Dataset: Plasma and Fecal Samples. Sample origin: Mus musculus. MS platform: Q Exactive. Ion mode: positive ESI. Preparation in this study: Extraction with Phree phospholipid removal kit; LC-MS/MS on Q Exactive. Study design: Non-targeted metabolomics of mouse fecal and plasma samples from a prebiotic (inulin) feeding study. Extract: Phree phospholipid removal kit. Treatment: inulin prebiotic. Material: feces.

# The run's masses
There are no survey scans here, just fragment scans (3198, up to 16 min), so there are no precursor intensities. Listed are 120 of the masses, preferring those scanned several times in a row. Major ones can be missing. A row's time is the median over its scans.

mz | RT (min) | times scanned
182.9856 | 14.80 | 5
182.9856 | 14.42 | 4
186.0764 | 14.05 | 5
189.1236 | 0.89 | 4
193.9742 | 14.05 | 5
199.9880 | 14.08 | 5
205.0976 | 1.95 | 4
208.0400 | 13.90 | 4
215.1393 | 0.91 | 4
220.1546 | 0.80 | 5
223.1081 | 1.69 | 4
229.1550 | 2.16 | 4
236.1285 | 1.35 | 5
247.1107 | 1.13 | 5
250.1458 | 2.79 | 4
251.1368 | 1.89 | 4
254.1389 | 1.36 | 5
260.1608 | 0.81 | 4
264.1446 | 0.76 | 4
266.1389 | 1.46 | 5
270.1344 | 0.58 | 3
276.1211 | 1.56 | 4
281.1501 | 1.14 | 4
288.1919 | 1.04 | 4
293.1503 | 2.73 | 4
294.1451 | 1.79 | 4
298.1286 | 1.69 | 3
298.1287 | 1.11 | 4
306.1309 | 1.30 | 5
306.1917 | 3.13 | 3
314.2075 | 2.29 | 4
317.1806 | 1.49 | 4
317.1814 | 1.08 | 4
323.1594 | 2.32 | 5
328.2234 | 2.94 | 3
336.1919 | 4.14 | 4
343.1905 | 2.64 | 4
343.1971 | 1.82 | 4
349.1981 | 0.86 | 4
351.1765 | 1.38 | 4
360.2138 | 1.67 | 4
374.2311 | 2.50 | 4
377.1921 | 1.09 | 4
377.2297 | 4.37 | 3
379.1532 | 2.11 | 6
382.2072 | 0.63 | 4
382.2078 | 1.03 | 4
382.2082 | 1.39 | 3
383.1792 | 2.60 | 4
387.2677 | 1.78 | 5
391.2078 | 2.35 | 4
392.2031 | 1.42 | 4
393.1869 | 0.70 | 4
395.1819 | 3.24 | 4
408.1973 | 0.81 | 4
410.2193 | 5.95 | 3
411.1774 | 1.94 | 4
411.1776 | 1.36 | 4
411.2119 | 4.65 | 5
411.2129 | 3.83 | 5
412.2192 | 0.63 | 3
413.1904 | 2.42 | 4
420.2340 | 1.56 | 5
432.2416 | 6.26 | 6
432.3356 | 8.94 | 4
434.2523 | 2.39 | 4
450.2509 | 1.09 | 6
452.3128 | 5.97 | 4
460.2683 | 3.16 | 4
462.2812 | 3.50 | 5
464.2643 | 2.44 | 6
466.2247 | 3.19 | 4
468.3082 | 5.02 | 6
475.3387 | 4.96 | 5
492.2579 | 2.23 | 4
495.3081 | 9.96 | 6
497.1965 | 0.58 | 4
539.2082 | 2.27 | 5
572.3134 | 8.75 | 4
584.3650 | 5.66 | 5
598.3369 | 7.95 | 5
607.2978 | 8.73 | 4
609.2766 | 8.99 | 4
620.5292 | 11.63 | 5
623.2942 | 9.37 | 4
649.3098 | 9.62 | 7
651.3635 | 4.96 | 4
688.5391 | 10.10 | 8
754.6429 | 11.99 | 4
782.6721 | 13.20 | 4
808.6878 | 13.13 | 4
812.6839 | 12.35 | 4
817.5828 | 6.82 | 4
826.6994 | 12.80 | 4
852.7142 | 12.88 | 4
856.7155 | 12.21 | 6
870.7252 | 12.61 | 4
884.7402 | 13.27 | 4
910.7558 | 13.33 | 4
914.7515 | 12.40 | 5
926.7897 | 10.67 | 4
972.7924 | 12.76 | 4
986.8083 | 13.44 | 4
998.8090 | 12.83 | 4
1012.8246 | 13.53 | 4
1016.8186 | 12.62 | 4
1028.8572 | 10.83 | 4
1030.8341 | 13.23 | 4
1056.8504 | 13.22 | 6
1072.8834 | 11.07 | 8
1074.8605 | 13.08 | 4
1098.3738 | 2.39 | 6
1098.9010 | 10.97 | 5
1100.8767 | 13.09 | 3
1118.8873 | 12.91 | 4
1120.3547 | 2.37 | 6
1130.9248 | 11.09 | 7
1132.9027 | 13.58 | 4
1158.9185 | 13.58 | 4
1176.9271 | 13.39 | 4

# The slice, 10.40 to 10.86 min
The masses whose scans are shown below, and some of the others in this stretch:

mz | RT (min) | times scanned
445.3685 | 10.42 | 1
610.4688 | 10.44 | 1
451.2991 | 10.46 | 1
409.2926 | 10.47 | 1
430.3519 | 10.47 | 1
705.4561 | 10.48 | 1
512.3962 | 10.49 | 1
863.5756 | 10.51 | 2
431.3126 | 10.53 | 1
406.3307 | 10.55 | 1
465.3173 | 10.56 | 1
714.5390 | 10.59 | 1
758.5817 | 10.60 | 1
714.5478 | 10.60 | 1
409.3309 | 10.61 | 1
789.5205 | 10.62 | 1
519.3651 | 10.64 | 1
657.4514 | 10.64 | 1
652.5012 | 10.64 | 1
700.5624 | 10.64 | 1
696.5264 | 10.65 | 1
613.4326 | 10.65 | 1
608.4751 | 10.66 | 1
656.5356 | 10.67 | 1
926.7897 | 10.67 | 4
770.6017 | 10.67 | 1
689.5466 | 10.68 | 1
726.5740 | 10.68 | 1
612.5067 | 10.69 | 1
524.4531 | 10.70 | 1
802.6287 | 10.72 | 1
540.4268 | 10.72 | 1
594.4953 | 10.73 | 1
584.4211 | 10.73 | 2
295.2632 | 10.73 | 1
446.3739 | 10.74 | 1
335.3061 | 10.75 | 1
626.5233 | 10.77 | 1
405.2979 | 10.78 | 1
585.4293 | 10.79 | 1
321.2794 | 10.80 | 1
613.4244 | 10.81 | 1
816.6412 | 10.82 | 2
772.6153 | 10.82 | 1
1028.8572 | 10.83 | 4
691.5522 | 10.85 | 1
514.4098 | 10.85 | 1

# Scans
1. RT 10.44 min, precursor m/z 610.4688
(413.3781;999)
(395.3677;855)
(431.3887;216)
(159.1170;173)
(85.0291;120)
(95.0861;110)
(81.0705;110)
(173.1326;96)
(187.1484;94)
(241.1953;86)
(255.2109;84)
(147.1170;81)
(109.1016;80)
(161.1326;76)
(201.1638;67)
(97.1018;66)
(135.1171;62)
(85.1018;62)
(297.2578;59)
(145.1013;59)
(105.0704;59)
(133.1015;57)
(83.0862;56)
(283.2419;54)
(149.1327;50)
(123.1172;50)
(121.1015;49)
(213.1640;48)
Tentatively CCC(CCC(C)C1CCC2C3C(O)C=C4CC(OC5OC(CO)C(O)C(O)C5O)CCC4(C)C3CCC12C)C(C)C or a related isomer (C35H60O7, [M+NH4]+). Estimated probability 0.50. Likely class: Steroids and steroid derivatives.
Annotated peaks:
81.0705 C6H9+
83.0862 C6H11+
85.0291 C4H5O2+
85.1018 C6H13+
95.0861 C7H11+
97.1018 C7H13+
105.0704 C8H9+
109.1016 C8H13+
121.1015 C9H13+
123.1172 C9H15+
133.1015 C10H13+
135.1171 C10H15+
145.1013 C11H13+
147.1170 C11H15+
149.1327 C11H17+
159.1170 C12H15+
161.1326 C12H17+
173.1326 C13H17+
187.1484 C14H19+
201.1638 C15H21+
213.1640 C16H21+
241.1953 C18H25+
255.2109 C19H27+
283.2419 C21H31+
297.2578 C22H33+
413.3781 C29H49O+ (C6H15NO6 lost)
431.3887 C29H51O2+ (C6H13NO5 lost)
Possible structures for C35H60O7 [M+NH4]+ (probability):
CCC(CCC(C)C1CCC2C3C(O)C=C4CC(OC5OC(CO)C(O)C(O)C5O)CCC4(C)C3CCC12C)C(C)C, p=26%
not listed, p=74%

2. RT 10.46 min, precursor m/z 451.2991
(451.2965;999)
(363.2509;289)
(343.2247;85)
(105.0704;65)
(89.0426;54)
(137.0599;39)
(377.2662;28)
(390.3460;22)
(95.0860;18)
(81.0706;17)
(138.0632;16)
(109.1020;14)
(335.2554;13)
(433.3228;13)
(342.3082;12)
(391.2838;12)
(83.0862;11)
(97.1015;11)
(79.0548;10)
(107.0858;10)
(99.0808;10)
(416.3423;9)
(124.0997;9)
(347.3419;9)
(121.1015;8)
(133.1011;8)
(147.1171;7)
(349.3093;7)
Low-mass fragments fit 105.0704 C8H9+, 95.0860 C7H11+, 81.0706 C6H9+.

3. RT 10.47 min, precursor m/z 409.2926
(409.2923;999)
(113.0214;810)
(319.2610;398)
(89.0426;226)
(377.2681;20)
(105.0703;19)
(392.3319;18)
Likely formula C22H42O5 ([M+Na]+, ion C22H42NaO5+). Estimated probability 0.71.
Annotated peaks:
113.0214 C3H6NaO3+
319.2610 C19H36NaO2+ (C3H6O3 lost)
409.2923 C22H42NaO5+ precursor

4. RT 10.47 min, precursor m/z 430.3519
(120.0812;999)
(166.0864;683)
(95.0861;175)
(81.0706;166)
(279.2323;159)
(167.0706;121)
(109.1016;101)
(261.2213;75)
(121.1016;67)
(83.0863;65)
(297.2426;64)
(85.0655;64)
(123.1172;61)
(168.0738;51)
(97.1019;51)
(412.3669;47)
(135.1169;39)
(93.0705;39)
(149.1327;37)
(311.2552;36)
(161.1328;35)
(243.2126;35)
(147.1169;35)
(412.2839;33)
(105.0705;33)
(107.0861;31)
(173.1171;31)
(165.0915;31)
Tentative composition C22H49NNaO5+. This ion alone may not settle the call. Estimated probability 0.64.
Annotated peaks:
81.0706 C6H9+
83.0863 C6H11+
85.0655 C5H9O+
95.0861 C7H11+
97.1019 C7H13+
109.1016 C8H13+
120.0812 C8H10N+
121.1016 C9H13+
123.1172 C9H15+

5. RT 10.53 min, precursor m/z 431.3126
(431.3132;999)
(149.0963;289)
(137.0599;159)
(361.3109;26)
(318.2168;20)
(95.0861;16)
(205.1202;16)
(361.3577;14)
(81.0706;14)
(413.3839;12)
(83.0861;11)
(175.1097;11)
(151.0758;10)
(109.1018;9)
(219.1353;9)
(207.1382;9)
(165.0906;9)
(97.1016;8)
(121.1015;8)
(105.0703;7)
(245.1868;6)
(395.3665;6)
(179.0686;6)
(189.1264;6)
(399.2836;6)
Low-mass fragments fit 149.0963 C10H13O+, 95.0861 C7H11+. Formula candidates: C25H44NaO4+ 0.09.

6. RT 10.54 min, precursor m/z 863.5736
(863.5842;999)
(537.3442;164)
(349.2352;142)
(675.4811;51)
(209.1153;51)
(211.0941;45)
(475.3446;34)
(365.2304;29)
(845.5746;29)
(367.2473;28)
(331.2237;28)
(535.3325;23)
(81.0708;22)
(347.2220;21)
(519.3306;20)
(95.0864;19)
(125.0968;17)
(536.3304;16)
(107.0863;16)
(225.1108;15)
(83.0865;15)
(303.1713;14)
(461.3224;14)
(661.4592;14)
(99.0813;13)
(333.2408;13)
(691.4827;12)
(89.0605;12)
Low-mass fragments fit 125.0968 C8H13O+, 107.0863 C8H11+, 99.0813 C6H11O+, 95.0864 C7H11+, 89.0605 C4H9O2+, 81.0708 C6H9+.

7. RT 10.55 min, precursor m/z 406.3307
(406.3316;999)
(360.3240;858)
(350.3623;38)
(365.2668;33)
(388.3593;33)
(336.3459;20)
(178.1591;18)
Tentative composition C23H45NNaO3+. This ion alone may not settle the call. Estimated probability 0.64.
Annotated peaks:
360.3240 C22H43NNaO+ (CH2O2 lost)
406.3316 C23H45NNaO3+ precursor

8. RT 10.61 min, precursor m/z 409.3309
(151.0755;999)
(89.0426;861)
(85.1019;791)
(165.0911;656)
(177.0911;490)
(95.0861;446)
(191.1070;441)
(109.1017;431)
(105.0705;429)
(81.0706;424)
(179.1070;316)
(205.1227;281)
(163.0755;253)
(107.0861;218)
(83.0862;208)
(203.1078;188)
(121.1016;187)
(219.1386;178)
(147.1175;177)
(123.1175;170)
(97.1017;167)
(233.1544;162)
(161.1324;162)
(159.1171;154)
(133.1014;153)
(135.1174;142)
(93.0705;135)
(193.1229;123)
Low-mass fragments fit 161.1324 C12H17+, 159.1171 C12H15+, 147.1175 C11H15+, 135.1174 C10H15+, 133.1014 C10H13+, 123.1175 C9H15+, 121.1016 C9H13+, 109.1017 C8H13+, 107.0861 C8H11+, 105.0705 C8H9+, 97.1017 C7H13+, 95.0861 C7H11+, 93.0705 C7H9+, 85.1019 C6H13+, 83.0862 C6H11+, 81.0706 C6H9+.

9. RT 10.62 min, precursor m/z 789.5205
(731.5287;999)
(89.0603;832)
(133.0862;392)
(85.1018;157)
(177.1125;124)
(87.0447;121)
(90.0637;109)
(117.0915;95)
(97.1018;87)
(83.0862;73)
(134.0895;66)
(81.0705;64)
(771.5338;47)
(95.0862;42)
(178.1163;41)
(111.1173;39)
Low-mass fragments fit 133.0862 C6H13O3+, 117.0915 C6H13O2+, 97.1018 C7H13+, 89.0603 C4H9O2+, 87.0447 C4H7O2+, 85.1018 C6H13+, 83.0862 C6H11+, 81.0705 C6H9+.

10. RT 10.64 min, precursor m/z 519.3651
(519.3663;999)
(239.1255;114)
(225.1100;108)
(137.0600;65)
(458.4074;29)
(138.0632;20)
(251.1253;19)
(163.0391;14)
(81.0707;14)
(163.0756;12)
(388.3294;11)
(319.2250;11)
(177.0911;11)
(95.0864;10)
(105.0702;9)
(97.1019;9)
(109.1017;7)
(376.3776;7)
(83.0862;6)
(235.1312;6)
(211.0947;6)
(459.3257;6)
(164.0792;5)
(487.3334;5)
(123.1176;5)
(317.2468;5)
Low-mass fragments fit 109.1017 C8H13+, 105.0702 C8H9+, 97.1019 C7H13+, 95.0864 C7H11+, 83.0862 C6H11+, 81.0707 C6H9+.

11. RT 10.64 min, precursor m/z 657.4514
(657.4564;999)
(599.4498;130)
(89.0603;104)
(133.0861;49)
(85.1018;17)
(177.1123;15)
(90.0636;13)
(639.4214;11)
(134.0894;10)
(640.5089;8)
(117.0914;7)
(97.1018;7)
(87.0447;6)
Low-mass fragments fit 133.0861 C6H13O3+, 117.0914 C6H13O2+, 97.1018 C7H13+, 89.0603 C4H9O2+, 85.1018 C6H13+.

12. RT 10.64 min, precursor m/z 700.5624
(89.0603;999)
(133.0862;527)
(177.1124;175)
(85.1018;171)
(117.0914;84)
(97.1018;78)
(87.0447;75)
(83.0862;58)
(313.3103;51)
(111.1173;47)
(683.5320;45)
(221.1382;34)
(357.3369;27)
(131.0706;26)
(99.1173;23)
Low-mass fragments fit 133.0862 C6H13O3+, 117.0914 C6H13O2+, 97.1018 C7H13+, 89.0603 C4H9O2+, 87.0447 C4H7O2+, 85.1018 C6H13+, 83.0862 C6H11+.

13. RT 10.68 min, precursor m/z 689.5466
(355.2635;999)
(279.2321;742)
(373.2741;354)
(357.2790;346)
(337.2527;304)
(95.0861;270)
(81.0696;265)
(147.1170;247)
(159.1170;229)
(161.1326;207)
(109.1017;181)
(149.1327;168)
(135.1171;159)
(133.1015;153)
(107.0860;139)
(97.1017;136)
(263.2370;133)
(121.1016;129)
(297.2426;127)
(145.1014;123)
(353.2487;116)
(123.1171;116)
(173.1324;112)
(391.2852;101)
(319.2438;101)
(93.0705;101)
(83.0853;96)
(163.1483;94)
Low-mass fragments fit 173.1324 C13H17+, 163.1483 C12H19+, 161.1326 C12H17+, 159.1170 C12H15+, 149.1327 C11H17+, 147.1170 C11H15+, 145.1014 C11H13+, 135.1171 C10H15+, 133.1015 C10H13+, 123.1171 C9H15+, 121.1016 C9H13+, 109.1017 C8H13+, 107.0860 C8H11+, 97.1017 C7H13+, 95.0861 C7H11+, 93.0705 C7H9+, 83.0853 C6H11+, 81.0696 C6H9+. Formula candidates: C39H78O7P+ 0.43; C41H73N2O6+ 0.28.

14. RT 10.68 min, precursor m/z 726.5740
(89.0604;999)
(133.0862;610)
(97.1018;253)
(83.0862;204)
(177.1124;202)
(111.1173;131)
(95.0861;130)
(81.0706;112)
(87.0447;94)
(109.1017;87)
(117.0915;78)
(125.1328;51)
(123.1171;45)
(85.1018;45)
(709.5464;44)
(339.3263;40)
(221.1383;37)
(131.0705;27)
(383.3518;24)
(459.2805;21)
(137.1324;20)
Tentatively CCCCCCCCC=CCCCCCCCCOCCOCCOCCOCCOCCOCCOCCOCCOCCOCCO or a related isomer (C38H76O11, [M+NH4]+). Estimated probability 0.61. Likely class: Organooxygen compounds.
Annotated peaks:
81.0706 C6H9+
83.0862 C6H11+
85.1018 C6H13+
87.0447 C4H7O2+
95.0861 C7H11+
97.1018 C7H13+
109.1017 C8H13+
111.1173 C8H15+
117.0915 C6H13O2+
123.1171 C9H15+
125.1328 C9H17+
339.3263 C22H43O2+
709.5464 C38H77O11+ (NH3 lost)

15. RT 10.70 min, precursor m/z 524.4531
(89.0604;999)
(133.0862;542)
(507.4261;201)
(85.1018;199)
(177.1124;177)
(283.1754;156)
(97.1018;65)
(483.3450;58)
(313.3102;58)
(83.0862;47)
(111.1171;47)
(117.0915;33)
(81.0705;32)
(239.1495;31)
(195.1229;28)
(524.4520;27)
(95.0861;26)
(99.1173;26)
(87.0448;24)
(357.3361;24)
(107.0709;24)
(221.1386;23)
Tentatively CCCCCCCCCCCCCCCCOCCOCCOCCOCCOCCOCCO or a related isomer (C28H58O7, [M+NH4]+). Estimated probability 0.56.
Annotated peaks:
83.0862 C6H11+
85.1018 C6H13+
97.1018 C7H13+
111.1171 C8H15+
283.1754 C12H27O7+
507.4261 C28H59O7+ (NH3 lost)
524.4520 C28H62NO7+ precursor

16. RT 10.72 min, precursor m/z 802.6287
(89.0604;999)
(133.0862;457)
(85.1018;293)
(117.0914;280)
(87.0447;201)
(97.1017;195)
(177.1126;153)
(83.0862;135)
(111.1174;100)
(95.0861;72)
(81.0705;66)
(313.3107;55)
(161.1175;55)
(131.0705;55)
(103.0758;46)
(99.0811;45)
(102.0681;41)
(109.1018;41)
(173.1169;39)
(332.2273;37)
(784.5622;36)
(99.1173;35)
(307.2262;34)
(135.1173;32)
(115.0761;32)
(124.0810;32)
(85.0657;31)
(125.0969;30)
Tentatively CCCCCCCCCCCCCCCCCOCCOCCOCCOCCOCCOCCOCCOCCOCCOCCOCCOCCO or a related isomer (C41H84O13, [M+NH4]+). Estimated probability 0.52. Likely class: Organooxygen compounds.
Annotated peaks:
81.0705 C6H9+
83.0862 C6H11+
85.1018 C6H13+
87.0447 C4H7O2+
89.0604 C4H9O2+
95.0861 C7H11+
97.1017 C7H13+
99.0811 C6H11O+
103.0758 C5H11O2+
109.1018 C8H13+
111.1174 C8H15+
117.0914 C6H13O2+
131.0705 C6H11O3+
133.0862 C6H13O3+
161.1175 C8H17O3+
177.1126 C8H17O4+
313.3107 C20H41O2+

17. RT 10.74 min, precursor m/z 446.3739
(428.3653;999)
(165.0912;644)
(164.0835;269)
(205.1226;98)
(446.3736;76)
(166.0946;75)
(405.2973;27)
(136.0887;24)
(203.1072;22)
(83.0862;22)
Formula only (level 4): C27H47N3O2, [M+H]+.
Annotated peaks:
164.0835 C10H12O2+•
165.0912 C10H13O2+
205.1226 C13H17O2+
428.3653 C27H46N3O+ (H2O lost)
446.3736 C27H48N3O2+ precursor

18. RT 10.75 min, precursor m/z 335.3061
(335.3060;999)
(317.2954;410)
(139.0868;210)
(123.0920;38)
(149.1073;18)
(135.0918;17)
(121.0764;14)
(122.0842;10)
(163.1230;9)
Tentative composition C21H39N2O+. Estimated probability 0.61.
Annotated peaks:
123.0920 C7H11N2+
135.0918 C8H11N2+
139.0868 C7H11N2O+ (C14H28 lost)
149.1073 C9H13N2+ (C12H26O lost)
317.2954 C21H37N2+ (H2O lost)
335.3060 C21H39N2O+ precursor

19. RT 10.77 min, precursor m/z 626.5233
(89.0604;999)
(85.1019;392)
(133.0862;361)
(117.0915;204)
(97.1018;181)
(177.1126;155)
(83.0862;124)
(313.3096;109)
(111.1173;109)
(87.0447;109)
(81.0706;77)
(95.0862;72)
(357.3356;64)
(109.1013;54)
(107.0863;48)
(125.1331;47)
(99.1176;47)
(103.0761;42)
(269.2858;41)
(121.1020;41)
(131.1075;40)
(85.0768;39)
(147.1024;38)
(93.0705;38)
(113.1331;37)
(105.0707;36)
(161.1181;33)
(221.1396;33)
Likely formula C33H68O9 ([M+NH4]+, ion C33H72NO9+). Estimated probability 0.97.
Annotated peaks:
81.0706 C6H9+
83.0862 C6H11+
85.1019 C6H13+
87.0447 C4H7O2+
95.0862 C7H11+
97.1018 C7H13+
99.1176 C7H15+
103.0761 C5H11O2+
107.0863 C8H11+
109.1013 C8H13+
111.1173 C8H15+
117.0915 C6H13O2+
121.1020 C9H13+
125.1331 C9H17+
313.3096 C20H41O2+
Possible structures for C33H68O9 [M+NH4]+ (probability):
CCCCCCCCCCCCCCCCOCCOCCOCCOCCOCCOCCOCCOCCOC, p=10%
CCCCCCCCCCCCCCCCCOCCOCCOCCOCCOCCOCCOCCOCCO, p=5%
not listed, p=85%

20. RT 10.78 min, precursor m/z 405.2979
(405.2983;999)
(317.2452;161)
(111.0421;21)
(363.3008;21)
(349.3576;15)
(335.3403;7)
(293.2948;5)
Not annotated.

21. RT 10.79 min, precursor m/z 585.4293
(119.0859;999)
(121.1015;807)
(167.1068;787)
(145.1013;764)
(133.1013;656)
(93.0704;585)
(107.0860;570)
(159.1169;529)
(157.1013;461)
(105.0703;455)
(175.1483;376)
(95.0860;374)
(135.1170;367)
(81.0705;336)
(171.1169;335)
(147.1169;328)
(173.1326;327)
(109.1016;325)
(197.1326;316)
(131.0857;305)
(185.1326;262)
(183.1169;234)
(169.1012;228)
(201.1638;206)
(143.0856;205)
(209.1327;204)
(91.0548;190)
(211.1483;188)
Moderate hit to Antheraxanthin, CC1(C)CC(O)CC2(C)OC12C=CC(C)=CC=CC(C)=CC=CC=C(C)C=CC=C(C)C=CC1=C(C)CC(O)CC1(C)C; C40H56O3 as [M+H]+. The formula is firmer than the structure.
Annotated peaks:
93.0704 C7H9+
95.0860 C7H11+
105.0703 C8H9+
107.0860 C8H11+
109.1016 C8H13+
119.0859 C9H11+
121.1015 C9H13+
131.0857 C10H11+
133.1013 C10H13+
135.1170 C10H15+
143.0856 C11H11+
145.1013 C11H13+
147.1169 C11H15+
157.1013 C12H13+
159.1169 C12H15+
169.1012 C13H13+
171.1169 C13H15+
173.1326 C13H17+
175.1483 C13H19+
183.1169 C14H15+
185.1326 C14H17+
197.1326 C15H17+
201.1638 C15H21+
209.1327 C16H17+
211.1483 C16H19+

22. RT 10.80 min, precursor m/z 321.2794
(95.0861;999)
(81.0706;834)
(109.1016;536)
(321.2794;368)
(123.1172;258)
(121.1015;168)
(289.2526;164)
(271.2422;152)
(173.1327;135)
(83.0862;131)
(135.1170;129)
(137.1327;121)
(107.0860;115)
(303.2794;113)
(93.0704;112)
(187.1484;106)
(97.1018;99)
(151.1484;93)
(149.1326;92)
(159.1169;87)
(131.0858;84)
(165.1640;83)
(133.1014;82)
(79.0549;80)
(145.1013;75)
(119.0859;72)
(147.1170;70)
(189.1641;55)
Likely formula C21H36O2 ([M+H]+, ion C21H37O2+). Estimated probability 0.94. Likely class: Fatty Acyls.
Annotated peaks:
79.0549 C6H7+
81.0706 C6H9+
83.0862 C6H11+
93.0704 C7H9+
95.0861 C7H11+
97.1018 C7H13+
107.0860 C8H11+
109.1016 C8H13+
119.0859 C9H11+
121.1015 C9H13+
123.1172 C9H15+ (C12H22O2 lost)
131.0858 C10H11+
133.1014 C10H13+ (C11H24O2 lost)
135.1170 C10H15+ (C11H22O2 lost)
137.1327 C10H17+ (C11H20O2 lost)
145.1013 C11H13+
147.1170 C11H15+ (C10H22O2 lost)
149.1326 C11H17+ (C10H20O2 lost)
151.1484 C11H19+ (C10H18O2 lost)
159.1169 C12H15+
165.1640 C12H21+ (C9H16O2 lost)
173.1327 C13H17+
189.1641 C14H21+ (C7H16O2 lost)
271.2422 C20H31+
289.2526 C20H33O+ (CH4O lost)
321.2794 C21H37O2+ precursor

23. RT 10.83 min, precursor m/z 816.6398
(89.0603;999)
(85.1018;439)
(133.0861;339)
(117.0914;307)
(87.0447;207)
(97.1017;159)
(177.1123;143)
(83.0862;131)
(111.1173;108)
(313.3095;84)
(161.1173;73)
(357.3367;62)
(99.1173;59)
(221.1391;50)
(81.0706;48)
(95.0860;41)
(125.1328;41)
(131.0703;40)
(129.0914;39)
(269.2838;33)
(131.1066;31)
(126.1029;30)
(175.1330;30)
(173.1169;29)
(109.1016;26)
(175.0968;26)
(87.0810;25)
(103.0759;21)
Tentatively CCCCCCCCCCCCCOCCOCCOCCOCCOCCOCCOCCOCCOCCOCCOCCOCCOCCCCC or a related isomer (C42H86O13, [M+NH4]+). Estimated probability 0.52.
Annotated peaks:
81.0706 C6H9+
83.0862 C6H11+
85.1018 C6H13+
87.0447 C4H7O2+
89.0603 C4H9O2+
95.0860 C7H11+
97.1017 C7H13+
99.1173 C7H15+
111.1173 C8H15+
117.0914 C6H13O2+
125.1328 C9H17+
131.0703 C6H11O3+
133.0861 C6H13O3+
161.1173 C8H17O3+
177.1123 C8H17O4+
221.1391 C10H21O5+
313.3095 C20H41O2+
357.3367 C22H45O3+

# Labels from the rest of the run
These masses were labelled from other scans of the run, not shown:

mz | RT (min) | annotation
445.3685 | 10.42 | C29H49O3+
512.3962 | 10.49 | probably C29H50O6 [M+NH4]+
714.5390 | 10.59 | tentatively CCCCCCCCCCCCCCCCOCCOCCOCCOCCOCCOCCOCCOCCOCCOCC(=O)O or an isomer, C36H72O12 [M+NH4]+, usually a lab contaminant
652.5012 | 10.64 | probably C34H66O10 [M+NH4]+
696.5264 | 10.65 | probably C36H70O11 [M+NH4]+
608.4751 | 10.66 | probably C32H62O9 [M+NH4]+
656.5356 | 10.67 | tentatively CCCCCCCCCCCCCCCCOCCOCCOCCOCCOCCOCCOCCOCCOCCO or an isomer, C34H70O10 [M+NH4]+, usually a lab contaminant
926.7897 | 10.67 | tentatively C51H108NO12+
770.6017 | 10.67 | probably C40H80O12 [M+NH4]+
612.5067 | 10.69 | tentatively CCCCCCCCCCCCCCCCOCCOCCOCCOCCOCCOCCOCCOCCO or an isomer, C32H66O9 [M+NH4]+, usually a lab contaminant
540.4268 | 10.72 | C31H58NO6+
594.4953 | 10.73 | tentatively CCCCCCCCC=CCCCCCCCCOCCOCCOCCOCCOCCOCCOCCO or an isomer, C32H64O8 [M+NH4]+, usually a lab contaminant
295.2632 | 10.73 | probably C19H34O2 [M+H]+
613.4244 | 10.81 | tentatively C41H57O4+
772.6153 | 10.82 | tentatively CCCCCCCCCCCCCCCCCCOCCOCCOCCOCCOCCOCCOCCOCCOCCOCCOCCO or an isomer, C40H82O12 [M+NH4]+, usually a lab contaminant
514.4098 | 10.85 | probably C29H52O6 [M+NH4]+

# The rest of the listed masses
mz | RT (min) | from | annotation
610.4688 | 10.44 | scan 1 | tentatively CCC(CCC(C)C1CCC2C3C(O)C=C4CC(OC5OC(CO)C(O)C(O)C5O)CCC4(C)C3CCC12C)C(C)C or an isomer, C35H60O7 [M+NH4]+
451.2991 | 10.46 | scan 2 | unknown
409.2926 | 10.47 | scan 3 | probably C22H42O5 [M+Na]+
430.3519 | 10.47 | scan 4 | tentatively C22H49NNaO5+
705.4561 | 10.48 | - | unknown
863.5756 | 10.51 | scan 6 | unknown
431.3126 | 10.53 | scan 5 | unknown
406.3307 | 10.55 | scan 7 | tentatively C23H45NNaO3+
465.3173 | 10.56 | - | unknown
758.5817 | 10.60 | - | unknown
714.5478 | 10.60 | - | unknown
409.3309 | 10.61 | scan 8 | unknown
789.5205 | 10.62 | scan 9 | unknown
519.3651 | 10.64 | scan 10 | unknown
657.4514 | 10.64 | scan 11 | unknown
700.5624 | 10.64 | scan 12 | unknown
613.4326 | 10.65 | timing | probably [M+Na]+ of the molecule that gives 608.4751 (C32H62O9)
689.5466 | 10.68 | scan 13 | unknown
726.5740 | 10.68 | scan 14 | tentatively CCCCCCCCC=CCCCCCCCCOCCOCCOCCOCCOCCOCCOCCOCCOCCOCCO or an isomer, C38H76O11 [M+NH4]+, usually a lab contaminant
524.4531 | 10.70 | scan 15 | tentatively CCCCCCCCCCCCCCCCOCCOCCOCCOCCOCCOCCO or an isomer, C28H58O7 [M+NH4]+, usually a lab contaminant
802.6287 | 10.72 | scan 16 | tentatively CCCCCCCCCCCCCCCCCOCCOCCOCCOCCOCCOCCOCCOCCOCCOCCOCCOCCO or an isomer, C41H84O13 [M+NH4]+, usually a lab contaminant
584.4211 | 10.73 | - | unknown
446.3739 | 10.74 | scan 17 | probably C27H47N3O2 [M+H]+
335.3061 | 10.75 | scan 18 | tentatively C21H39N2O+
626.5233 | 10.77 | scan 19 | probably C33H68O9 [M+NH4]+
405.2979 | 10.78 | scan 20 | unknown
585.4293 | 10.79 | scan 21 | tentatively Antheraxanthin or an isomer, C40H56O3 [M+H]+
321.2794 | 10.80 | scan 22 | probably C21H36O2 [M+H]+
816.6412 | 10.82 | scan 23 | tentatively CCCCCCCCCCCCCOCCOCCOCCOCCOCCOCCOCCOCCOCCOCCOCCOCCOCCCCC or an isomer, C42H86O13 [M+NH4]+, usually a lab contaminant
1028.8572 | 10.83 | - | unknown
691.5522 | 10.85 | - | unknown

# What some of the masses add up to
- At 10.66 min, 2 masses probably come from one molecule, C32H62O9: 608.4751 [M+NH4]+ and 613.4326 [M+Na]+.